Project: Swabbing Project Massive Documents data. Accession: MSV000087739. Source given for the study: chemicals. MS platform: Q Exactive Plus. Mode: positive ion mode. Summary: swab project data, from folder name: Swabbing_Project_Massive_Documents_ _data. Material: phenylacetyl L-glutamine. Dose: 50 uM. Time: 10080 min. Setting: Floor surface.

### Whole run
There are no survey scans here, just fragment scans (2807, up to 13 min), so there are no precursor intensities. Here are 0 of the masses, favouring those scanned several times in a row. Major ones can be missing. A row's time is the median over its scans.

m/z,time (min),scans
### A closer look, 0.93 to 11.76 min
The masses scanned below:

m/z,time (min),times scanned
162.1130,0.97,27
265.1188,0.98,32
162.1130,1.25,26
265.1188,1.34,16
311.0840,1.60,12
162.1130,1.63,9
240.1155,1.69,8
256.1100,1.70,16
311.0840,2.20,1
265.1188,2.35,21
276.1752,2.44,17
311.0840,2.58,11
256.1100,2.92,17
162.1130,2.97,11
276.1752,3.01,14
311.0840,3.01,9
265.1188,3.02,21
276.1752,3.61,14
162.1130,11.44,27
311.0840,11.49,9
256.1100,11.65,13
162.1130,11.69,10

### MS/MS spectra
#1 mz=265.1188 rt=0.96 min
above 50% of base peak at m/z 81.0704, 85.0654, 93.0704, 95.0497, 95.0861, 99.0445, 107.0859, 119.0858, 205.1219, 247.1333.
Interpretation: Ion formula probably C13H17N2O4+. A better scan would help confirm this. Confidence 0.85.
Peaks: 119.0858: C9H11+ | 107.0859: C8H11+ | 99.0445: C5H7O2+ | 95.0861: C7H11+ | 95.0497: C6H7O+ | 93.0704: C7H9+ | 85.0654: C5H9O+ | 81.0704: C6H9+

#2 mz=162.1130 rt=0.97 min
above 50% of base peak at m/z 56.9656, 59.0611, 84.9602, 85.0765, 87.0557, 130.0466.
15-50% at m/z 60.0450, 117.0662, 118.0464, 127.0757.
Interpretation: Ion formula probably C7H16NO3+. Much of the strong signal is not assigned to this ion.

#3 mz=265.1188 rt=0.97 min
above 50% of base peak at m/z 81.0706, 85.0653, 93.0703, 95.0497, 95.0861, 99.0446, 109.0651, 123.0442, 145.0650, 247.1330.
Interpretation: Ion formula probably C13H17N2O4+. A better scan would help confirm this. Confidence 0.85.
Peaks: 145.0650: C10H9O+ | 123.0442: C7H7O2+ | 109.0651: C7H9O+ | 99.0446: C5H7O2+ | 95.0861: C7H11+ | 95.0497: C6H7O+ | 93.0703: C7H9+ | 85.0653: C5H9O+ | 81.0706: C6H9+

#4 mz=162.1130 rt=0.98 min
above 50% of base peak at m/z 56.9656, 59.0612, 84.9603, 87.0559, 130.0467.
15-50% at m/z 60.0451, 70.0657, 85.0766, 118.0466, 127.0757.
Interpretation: Ion formula probably C7H16NO3+. Much of the strong signal is not assigned to this ion.

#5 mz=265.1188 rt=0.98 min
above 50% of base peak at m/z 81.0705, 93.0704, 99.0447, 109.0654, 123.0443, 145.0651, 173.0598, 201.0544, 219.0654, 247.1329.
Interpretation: Ion formula probably C13H17N2O4+. Confidence 0.60.
Peaks: 219.0654: C12H11O4+ | 201.0544: C12H9O3+ | 173.0598: C11H9O2+ | 145.0651: C10H9O+ | 123.0443: C7H7O2+ | 109.0654: C7H9O+ | 99.0447: C5H7O2+ | 93.0704: C7H9+ | 81.0705: C6H9+

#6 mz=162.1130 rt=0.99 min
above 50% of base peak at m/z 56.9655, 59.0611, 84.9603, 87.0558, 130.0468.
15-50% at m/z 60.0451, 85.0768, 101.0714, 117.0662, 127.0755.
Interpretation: Ion formula probably C7H16NO3+. Much of the strong signal is not assigned to this ion.

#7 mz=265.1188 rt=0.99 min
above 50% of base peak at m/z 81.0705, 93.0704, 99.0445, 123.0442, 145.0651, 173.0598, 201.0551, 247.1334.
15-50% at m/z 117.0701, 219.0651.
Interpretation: Ion formula probably C13H17N2O4+. Confidence 0.86.
Peaks: 219.0651: C12H11O4+ | 201.0551: C12H9O3+ | 173.0598: C11H9O2+ | 145.0651: C10H9O+ | 123.0442: C7H7O2+ | 117.0701: C9H9+ | 99.0445: C5H7O2+ | 93.0704: C7H9+ | 81.0705: C6H9+

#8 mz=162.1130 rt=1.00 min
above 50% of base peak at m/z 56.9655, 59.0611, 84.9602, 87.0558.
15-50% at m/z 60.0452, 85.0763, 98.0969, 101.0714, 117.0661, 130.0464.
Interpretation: Ion formula probably C7H16NO3+.

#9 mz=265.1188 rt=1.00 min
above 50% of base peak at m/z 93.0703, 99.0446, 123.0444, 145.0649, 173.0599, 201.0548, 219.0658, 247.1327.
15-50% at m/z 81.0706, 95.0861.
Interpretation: Ion formula probably C13H17N2O4+. Confidence 0.60.
Peaks: 219.0658: C12H11O4+ | 201.0548: C12H9O3+ | 173.0599: C11H9O2+ | 145.0649: C10H9O+ | 123.0444: C7H7O2+ | 99.0446: C5H7O2+ | 95.0861: C7H11+ | 93.0703: C7H9+ | 81.0706: C6H9+

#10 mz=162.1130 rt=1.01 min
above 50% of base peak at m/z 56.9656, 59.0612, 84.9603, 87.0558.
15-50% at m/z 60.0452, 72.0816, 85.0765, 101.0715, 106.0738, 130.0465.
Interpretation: Ion formula probably C7H16NO3+. Much of the strong signal is not assigned to this ion.

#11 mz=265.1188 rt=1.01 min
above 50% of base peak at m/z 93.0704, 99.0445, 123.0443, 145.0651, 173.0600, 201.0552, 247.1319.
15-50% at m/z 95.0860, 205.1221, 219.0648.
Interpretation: Likely Phenylacetylglutamine, NC(=O)CCC(NC(=O)Cc1ccccc1)C(=O)O (C13H16N2O4, [M+H]+). Confidence 0.75. Class: Carboxylic acids and derivatives. A better scan would help confirm this.
Ranked candidates for C13H16N2O4 [M+H]+: Phenylacetylglutamine, NC(=O)CCC(NC(=O)Cc1ccccc1)C(=O)O: 0.75 | NC(=O)CCC(NC(=O)C=CC1C=CC=C1)C(=O)O (in silico): 0.03 | not listed: 0.22
Peaks: 219.0648: C12H11O4+ | 201.0552: C12H9O3+ | 173.0600: C11H9O2+ | 145.0651: C10H9O+ | 123.0443: C7H7O2+ | 99.0445: C5H7O2+ | 95.0860: C7H11+ | 93.0704: C7H9+ (*Cc1ccccc1)

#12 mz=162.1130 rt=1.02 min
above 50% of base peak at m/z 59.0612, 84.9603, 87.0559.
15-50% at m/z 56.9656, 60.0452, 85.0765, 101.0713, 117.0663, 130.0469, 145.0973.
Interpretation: Ion formula probably C7H16NO3+.

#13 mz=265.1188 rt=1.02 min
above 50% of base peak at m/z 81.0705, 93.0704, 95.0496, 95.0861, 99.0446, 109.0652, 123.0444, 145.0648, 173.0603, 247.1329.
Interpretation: Likely Phenylacetylglutamine, NC(=O)CCC(NC(=O)Cc1ccccc1)C(=O)O (C13H16N2O4, [M+H]+). Confidence 0.75. Class: Carboxylic acids and derivatives. A better scan would help confirm this.
Ranked candidates for C13H16N2O4 [M+H]+: Phenylacetylglutamine, NC(=O)CCC(NC(=O)Cc1ccccc1)C(=O)O: 0.75 | NC(=O)CCC(NC(=O)C=CC1C=CC=C1)C(=O)O (in silico): 0.03 | not listed: 0.22
Peaks: 173.0603: C11H9O2+ | 145.0648: C10H9O+ | 123.0444: C7H7O2+ | 109.0652: C7H9O+ | 99.0446: C5H7O2+ | 95.0861: C7H11+ | 95.0496: C6H7O+ | 93.0704: C7H9+ (*Cc1ccccc1) | 81.0705: C6H9+

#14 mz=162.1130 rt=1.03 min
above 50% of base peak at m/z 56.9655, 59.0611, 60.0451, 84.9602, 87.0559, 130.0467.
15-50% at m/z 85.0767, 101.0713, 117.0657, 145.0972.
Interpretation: Ion formula C7H16NO3+; adduct and structure open. Much of the strong signal is not assigned to this ion.

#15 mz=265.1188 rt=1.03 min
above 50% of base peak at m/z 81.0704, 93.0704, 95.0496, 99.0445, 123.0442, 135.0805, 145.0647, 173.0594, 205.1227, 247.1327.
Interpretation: Likely Phenylacetylglutamine, NC(=O)CCC(NC(=O)Cc1ccccc1)C(=O)O (C13H16N2O4, [M+H]+). Confidence 0.74. Class: Carboxylic acids and derivatives. A better scan would help confirm this.
Ranked candidates for C13H16N2O4 [M+H]+: Phenylacetylglutamine, NC(=O)CCC(NC(=O)Cc1ccccc1)C(=O)O: 0.74 | not listed: 0.26
Peaks: 173.0594: C11H9O2+ | 145.0647: C10H9O+ | 135.0805: C9H11O+ | 123.0442: C7H7O2+ | 99.0445: C5H7O2+ | 95.0496: C6H7O+ | 93.0704: C7H9+ (*Cc1ccccc1) | 81.0704: C6H9+

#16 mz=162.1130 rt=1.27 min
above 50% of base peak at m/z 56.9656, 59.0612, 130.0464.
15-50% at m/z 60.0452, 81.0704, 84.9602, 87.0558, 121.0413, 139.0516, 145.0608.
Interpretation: Ion formula C7H16NO3+; adduct and structure open. Much of the strong signal is not assigned to this ion.

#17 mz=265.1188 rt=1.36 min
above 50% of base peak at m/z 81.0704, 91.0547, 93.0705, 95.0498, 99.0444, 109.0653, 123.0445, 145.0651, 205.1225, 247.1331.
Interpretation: Likely Phenylacetylglutamine, NC(=O)CCC(NC(=O)Cc1ccccc1)C(=O)O (C13H16N2O4, [M+H]+). Confidence 0.74. Class: Carboxylic acids and derivatives. A better scan would help confirm this.
Ranked candidates for C13H16N2O4 [M+H]+: Phenylacetylglutamine, NC(=O)CCC(NC(=O)Cc1ccccc1)C(=O)O: 0.74 | not listed: 0.26
Peaks: 145.0651: C10H9O+ | 123.0445: C7H7O2+ | 109.0653: C7H9O+ | 99.0444: C5H7O2+ | 95.0498: C6H7O+ | 93.0705: C7H9+ (*Cc1ccccc1) | 91.0547: C7H7+ benzyl/tropylium | 81.0704: C6H9+

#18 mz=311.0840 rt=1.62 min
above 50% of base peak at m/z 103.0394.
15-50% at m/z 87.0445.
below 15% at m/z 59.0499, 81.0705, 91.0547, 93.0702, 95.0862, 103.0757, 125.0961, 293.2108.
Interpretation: Probably not a sample metabolite as such: calcium adduct ion, CaC16H17NO3+. A better scan would help confirm this. Confidence 0.72.

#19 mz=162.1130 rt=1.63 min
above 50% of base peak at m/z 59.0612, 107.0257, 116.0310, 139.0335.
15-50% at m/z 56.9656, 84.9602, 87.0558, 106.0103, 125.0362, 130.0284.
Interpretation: Ion formula probably C7H16NO3+. Much of the strong signal is not assigned to this ion.

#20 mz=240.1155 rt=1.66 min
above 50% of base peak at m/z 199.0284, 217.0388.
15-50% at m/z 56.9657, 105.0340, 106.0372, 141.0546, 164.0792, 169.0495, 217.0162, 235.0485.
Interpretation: No confident match or formula.

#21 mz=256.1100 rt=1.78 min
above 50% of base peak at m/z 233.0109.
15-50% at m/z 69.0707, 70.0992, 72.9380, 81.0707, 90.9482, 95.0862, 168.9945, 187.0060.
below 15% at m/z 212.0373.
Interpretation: Probably not a sample metabolite as such: iron adduct ion, FeC10H25O2Na+. Confidence 0.59.

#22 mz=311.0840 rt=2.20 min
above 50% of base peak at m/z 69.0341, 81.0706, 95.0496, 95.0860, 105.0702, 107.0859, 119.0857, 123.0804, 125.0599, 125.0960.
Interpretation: Probably not a sample metabolite as such: calcium adduct ion, CaC16H17NO3+. A better scan would help confirm this. Confidence 0.72.

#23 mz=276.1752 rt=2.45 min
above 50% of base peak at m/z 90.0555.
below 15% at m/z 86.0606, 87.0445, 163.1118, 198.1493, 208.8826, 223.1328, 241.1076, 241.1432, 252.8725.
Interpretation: Fragments with one fitting formula: 90.0555 C3H8NO2+, 87.0445 C4H7O2+, 86.0606 C4H8NO+.

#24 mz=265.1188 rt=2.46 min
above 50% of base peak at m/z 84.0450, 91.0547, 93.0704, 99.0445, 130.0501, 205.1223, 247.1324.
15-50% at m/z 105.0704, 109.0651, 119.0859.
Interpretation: Likely Phenylacetylglutamine, NC(=O)CCC(NC(=O)Cc1ccccc1)C(=O)O (C13H16N2O4, [M+H]+). Confidence 0.73. Class: Carboxylic acids and derivatives. A better scan would help confirm this.
Ranked candidates for C13H16N2O4 [M+H]+: Phenylacetylglutamine, NC(=O)CCC(NC(=O)Cc1ccccc1)C(=O)O: 0.73 | NC(=O)CCC(NC(=O)C=CC1C=CC=C1)C(=O)O (in silico): 0.03 | not listed: 0.24
Peaks: 130.0501: C5H8NO3+ (*C(CCC(N)=O)C(=O)O) | 119.0859: C9H11+ | 109.0651: C7H9O+ | 105.0704: C8H9+ | 99.0445: C5H7O2+ | 93.0704: C7H9+ (*Cc1ccccc1) | 91.0547: C7H7+ benzyl/tropylium | 84.0450: C4H6NO+

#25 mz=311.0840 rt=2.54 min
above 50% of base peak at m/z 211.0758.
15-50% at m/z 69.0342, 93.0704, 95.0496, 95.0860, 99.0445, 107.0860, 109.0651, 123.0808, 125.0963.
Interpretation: Fragments with one fitting formula: 107.0860 C8H11+, 95.0860 C7H11+, 93.0704 C7H9+, 69.0342 C4H5O+.

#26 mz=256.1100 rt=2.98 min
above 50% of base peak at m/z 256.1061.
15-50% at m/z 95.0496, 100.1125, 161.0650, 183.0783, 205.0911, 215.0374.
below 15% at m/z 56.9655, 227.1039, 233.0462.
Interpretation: Fragments with one fitting formula: 100.1125 C6H14N+.

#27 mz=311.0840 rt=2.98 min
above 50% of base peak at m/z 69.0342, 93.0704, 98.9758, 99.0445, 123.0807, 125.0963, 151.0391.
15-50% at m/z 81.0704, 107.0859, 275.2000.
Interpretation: Formula candidates: C18H16O3P+, score 0.51. Top candidate: [M+H]+ of C18H15O3P. Under C18H16O3P+: assigned product ions: 107.0859 C8H11+, 93.0704 C7H9+, 81.0704 C6H9+.

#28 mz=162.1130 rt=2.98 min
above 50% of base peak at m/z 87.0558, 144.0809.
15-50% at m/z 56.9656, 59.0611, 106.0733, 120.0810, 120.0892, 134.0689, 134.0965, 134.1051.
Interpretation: Fragments with one fitting formula: 87.0558 C3H7N2O+.

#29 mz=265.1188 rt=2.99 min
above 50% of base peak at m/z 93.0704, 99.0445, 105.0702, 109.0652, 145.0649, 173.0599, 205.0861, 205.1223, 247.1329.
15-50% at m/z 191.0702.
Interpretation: Ion formula probably C13H17N2O4+. Confidence 0.60.
Peaks: 205.0861: C12H13O3+ | 191.0702: C11H11O3+ | 173.0599: C11H9O2+ | 145.0649: C10H9O+ | 109.0652: C7H9O+ | 105.0702: C8H9+ | 99.0445: C5H7O2+ | 93.0704: C7H9+

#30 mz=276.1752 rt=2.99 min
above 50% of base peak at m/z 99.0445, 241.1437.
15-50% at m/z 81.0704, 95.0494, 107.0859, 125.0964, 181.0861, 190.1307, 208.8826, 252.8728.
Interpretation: Fragments with one fitting formula: 81.0704 C6H9+.

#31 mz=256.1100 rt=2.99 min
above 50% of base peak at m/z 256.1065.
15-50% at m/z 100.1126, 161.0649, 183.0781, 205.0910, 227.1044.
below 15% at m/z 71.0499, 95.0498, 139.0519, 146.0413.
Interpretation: Fragments with one fitting formula: 100.1126 C6H14N+, 95.0498 C6H7O+, 71.0499 C4H7O+.

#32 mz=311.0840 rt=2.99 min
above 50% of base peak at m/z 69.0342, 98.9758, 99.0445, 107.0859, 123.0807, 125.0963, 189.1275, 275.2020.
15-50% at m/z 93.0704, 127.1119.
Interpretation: Fragments with one fitting formula: 107.0859 C8H11+, 93.0704 C7H9+, 69.0342 C4H5O+.

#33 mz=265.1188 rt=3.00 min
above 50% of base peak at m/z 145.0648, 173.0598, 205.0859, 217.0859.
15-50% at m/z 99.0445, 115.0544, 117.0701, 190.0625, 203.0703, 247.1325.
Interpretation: Ion formula probably C13H17N2O4+. Confidence 0.60.
Peaks: 205.0859: C12H13O3+ | 203.0703: C12H11O3+ | 190.0625: C11H10O3+• | 173.0598: C11H9O2+ | 145.0648: C10H9O+ | 117.0701: C9H9+ | 115.0544: C9H7+ | 99.0445: C5H7O2+

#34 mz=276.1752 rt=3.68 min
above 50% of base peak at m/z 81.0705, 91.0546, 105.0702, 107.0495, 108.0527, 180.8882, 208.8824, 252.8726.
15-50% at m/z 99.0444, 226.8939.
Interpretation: Ion formula probably C20H22N+. The call may need more than this one scan.

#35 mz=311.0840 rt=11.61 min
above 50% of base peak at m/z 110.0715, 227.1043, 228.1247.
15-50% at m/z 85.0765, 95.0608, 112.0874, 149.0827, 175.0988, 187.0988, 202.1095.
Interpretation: Fragments with one fitting formula: 95.0608 C5H7N2+, 85.0765 C4H9N2+.

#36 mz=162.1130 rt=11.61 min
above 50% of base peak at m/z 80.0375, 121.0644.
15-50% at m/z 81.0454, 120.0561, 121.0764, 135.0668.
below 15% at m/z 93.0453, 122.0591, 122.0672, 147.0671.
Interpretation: Ion formula probably C7H16NO3+. The call may need more than this one scan. Much of the strong signal is not assigned to this ion.

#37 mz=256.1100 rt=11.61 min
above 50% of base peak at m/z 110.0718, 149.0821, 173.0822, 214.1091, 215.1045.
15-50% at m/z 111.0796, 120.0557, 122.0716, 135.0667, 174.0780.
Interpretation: No confident match or formula.

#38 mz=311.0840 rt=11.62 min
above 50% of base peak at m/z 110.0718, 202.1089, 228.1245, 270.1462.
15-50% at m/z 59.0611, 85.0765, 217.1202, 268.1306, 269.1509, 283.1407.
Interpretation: Fragments with one fitting formula: 85.0765 C4H9N2+, 59.0611 C2H7N2+.

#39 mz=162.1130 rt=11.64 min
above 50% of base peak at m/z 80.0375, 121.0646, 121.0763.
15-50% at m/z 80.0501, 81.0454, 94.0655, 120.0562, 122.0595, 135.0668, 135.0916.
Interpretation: Ion formula probably C7H16NO3+. The call may need more than this one scan. Much of the strong signal is not assigned to this ion.

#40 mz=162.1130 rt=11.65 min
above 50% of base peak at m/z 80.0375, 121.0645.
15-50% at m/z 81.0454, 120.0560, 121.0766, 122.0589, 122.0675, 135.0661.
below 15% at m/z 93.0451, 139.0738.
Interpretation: Ion formula probably C7H16NO3+. The call may need more than this one scan. Much of the strong signal is not assigned to this ion.

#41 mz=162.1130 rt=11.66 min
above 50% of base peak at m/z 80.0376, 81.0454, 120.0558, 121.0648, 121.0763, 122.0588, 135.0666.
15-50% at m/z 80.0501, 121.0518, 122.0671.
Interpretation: Ion formula probably C7H16NO3+. The call may need more than this one scan. Much of the strong signal is not assigned to this ion.

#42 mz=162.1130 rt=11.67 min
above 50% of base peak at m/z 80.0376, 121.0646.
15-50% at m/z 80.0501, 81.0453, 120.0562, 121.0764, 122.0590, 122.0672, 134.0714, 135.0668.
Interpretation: Ion formula probably C7H16NO3+. The call may need more than this one scan. Much of the strong signal is not assigned to this ion.

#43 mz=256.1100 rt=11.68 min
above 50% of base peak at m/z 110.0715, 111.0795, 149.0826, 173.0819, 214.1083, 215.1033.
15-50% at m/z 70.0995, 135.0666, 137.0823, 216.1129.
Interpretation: Unassigned.

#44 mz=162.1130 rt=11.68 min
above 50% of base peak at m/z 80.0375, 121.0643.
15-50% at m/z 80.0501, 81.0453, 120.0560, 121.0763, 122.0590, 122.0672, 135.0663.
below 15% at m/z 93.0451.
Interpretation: Ion formula probably C7H16NO3+. The call may need more than this one scan. Much of the strong signal is not assigned to this ion.

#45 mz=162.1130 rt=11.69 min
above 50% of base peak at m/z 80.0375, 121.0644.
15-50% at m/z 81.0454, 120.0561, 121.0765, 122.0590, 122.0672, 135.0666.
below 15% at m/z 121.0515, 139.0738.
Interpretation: Ion formula probably C7H16NO3+. The call may need more than this one scan. Much of the strong signal is not assigned to this ion.

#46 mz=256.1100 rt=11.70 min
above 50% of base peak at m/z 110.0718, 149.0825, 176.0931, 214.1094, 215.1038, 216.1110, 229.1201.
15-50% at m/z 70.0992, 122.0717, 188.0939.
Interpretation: Probably not a sample metabolite as such: magnesium adduct ion, MgC18H16+. Confidence 0.51.

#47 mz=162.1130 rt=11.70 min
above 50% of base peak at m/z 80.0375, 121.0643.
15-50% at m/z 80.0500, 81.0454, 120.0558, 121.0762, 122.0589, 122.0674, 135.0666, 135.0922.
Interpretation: Ion formula probably C7H16NO3+. The call may need more than this one scan. Much of the strong signal is not assigned to this ion.

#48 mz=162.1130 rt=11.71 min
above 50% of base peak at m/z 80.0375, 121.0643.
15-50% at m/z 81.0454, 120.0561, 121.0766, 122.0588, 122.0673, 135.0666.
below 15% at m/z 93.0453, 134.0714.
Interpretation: Ion formula probably C7H16NO3+. The call may need more than this one scan. Much of the strong signal is not assigned to this ion.

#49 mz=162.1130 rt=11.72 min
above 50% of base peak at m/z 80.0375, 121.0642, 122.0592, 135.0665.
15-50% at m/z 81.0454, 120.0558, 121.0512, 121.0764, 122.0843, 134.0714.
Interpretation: Ion formula probably C7H16NO3+. The call may need more than this one scan. Much of the strong signal is not assigned to this ion.

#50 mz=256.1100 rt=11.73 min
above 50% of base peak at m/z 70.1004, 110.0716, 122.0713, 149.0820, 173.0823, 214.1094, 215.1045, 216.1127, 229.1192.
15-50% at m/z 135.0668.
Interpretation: Not annotated.

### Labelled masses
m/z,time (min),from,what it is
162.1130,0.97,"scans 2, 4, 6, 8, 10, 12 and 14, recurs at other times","tentatively C7H16NO3+ (the spectrum may be mixed) (perhaps background, or a peak's tail)"
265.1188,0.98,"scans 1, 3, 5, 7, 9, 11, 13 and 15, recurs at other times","likely Phenylacetylglutamine, C13H16N2O4 [M+H]+ (perhaps background, or a peak's tail)"
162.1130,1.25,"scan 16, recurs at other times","probably C7H16NO3+ (the spectrum may be mixed) (perhaps background, or a peak's tail)"
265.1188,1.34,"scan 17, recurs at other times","likely Phenylacetylglutamine, C13H16N2O4 [M+H]+ (perhaps background, or a peak's tail)"
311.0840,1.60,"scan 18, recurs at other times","probably a calcium adduct ion (perhaps background, or a peak's tail)"
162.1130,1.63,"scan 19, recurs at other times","tentatively C7H16NO3+ (the spectrum may be mixed) (perhaps background, or a peak's tail)"
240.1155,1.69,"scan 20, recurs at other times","unknown (perhaps background, or a peak's tail)"
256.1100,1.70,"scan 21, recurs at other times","probably an iron adduct ion (perhaps background, or a peak's tail)"
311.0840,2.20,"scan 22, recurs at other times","probably a calcium adduct ion (perhaps background, or a peak's tail)"
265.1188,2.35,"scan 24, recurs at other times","likely Phenylacetylglutamine, C13H16N2O4 [M+H]+ (perhaps background, or a peak's tail)"
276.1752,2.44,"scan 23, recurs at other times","unknown (perhaps background, or a peak's tail)"
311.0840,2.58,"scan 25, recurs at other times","unknown (perhaps background, or a peak's tail)"
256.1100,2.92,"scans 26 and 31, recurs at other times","unknown (perhaps background, or a peak's tail)"
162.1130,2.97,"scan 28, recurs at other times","unknown (perhaps background, or a peak's tail)"
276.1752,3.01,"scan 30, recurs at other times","unknown (perhaps background, or a peak's tail)"
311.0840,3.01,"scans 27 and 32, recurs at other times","unknown (perhaps background, or a peak's tail)"
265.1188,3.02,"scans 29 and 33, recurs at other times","tentatively C13H17N2O4+ (perhaps background, or a peak's tail)"
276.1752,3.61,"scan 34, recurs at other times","tentatively C20H22N+ (perhaps background, or a peak's tail)"
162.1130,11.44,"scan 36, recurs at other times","tentatively C7H16NO3+ (the spectrum may be mixed) (perhaps background, or a peak's tail)"
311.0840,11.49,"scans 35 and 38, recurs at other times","unknown (perhaps background, or a peak's tail)"
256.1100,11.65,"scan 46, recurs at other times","probably a magnesium adduct ion (perhaps background, or a peak's tail)"
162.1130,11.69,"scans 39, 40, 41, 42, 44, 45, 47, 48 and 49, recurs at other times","tentatively C7H16NO3+ (the spectrum may be mixed) (perhaps background, or a peak's tail)"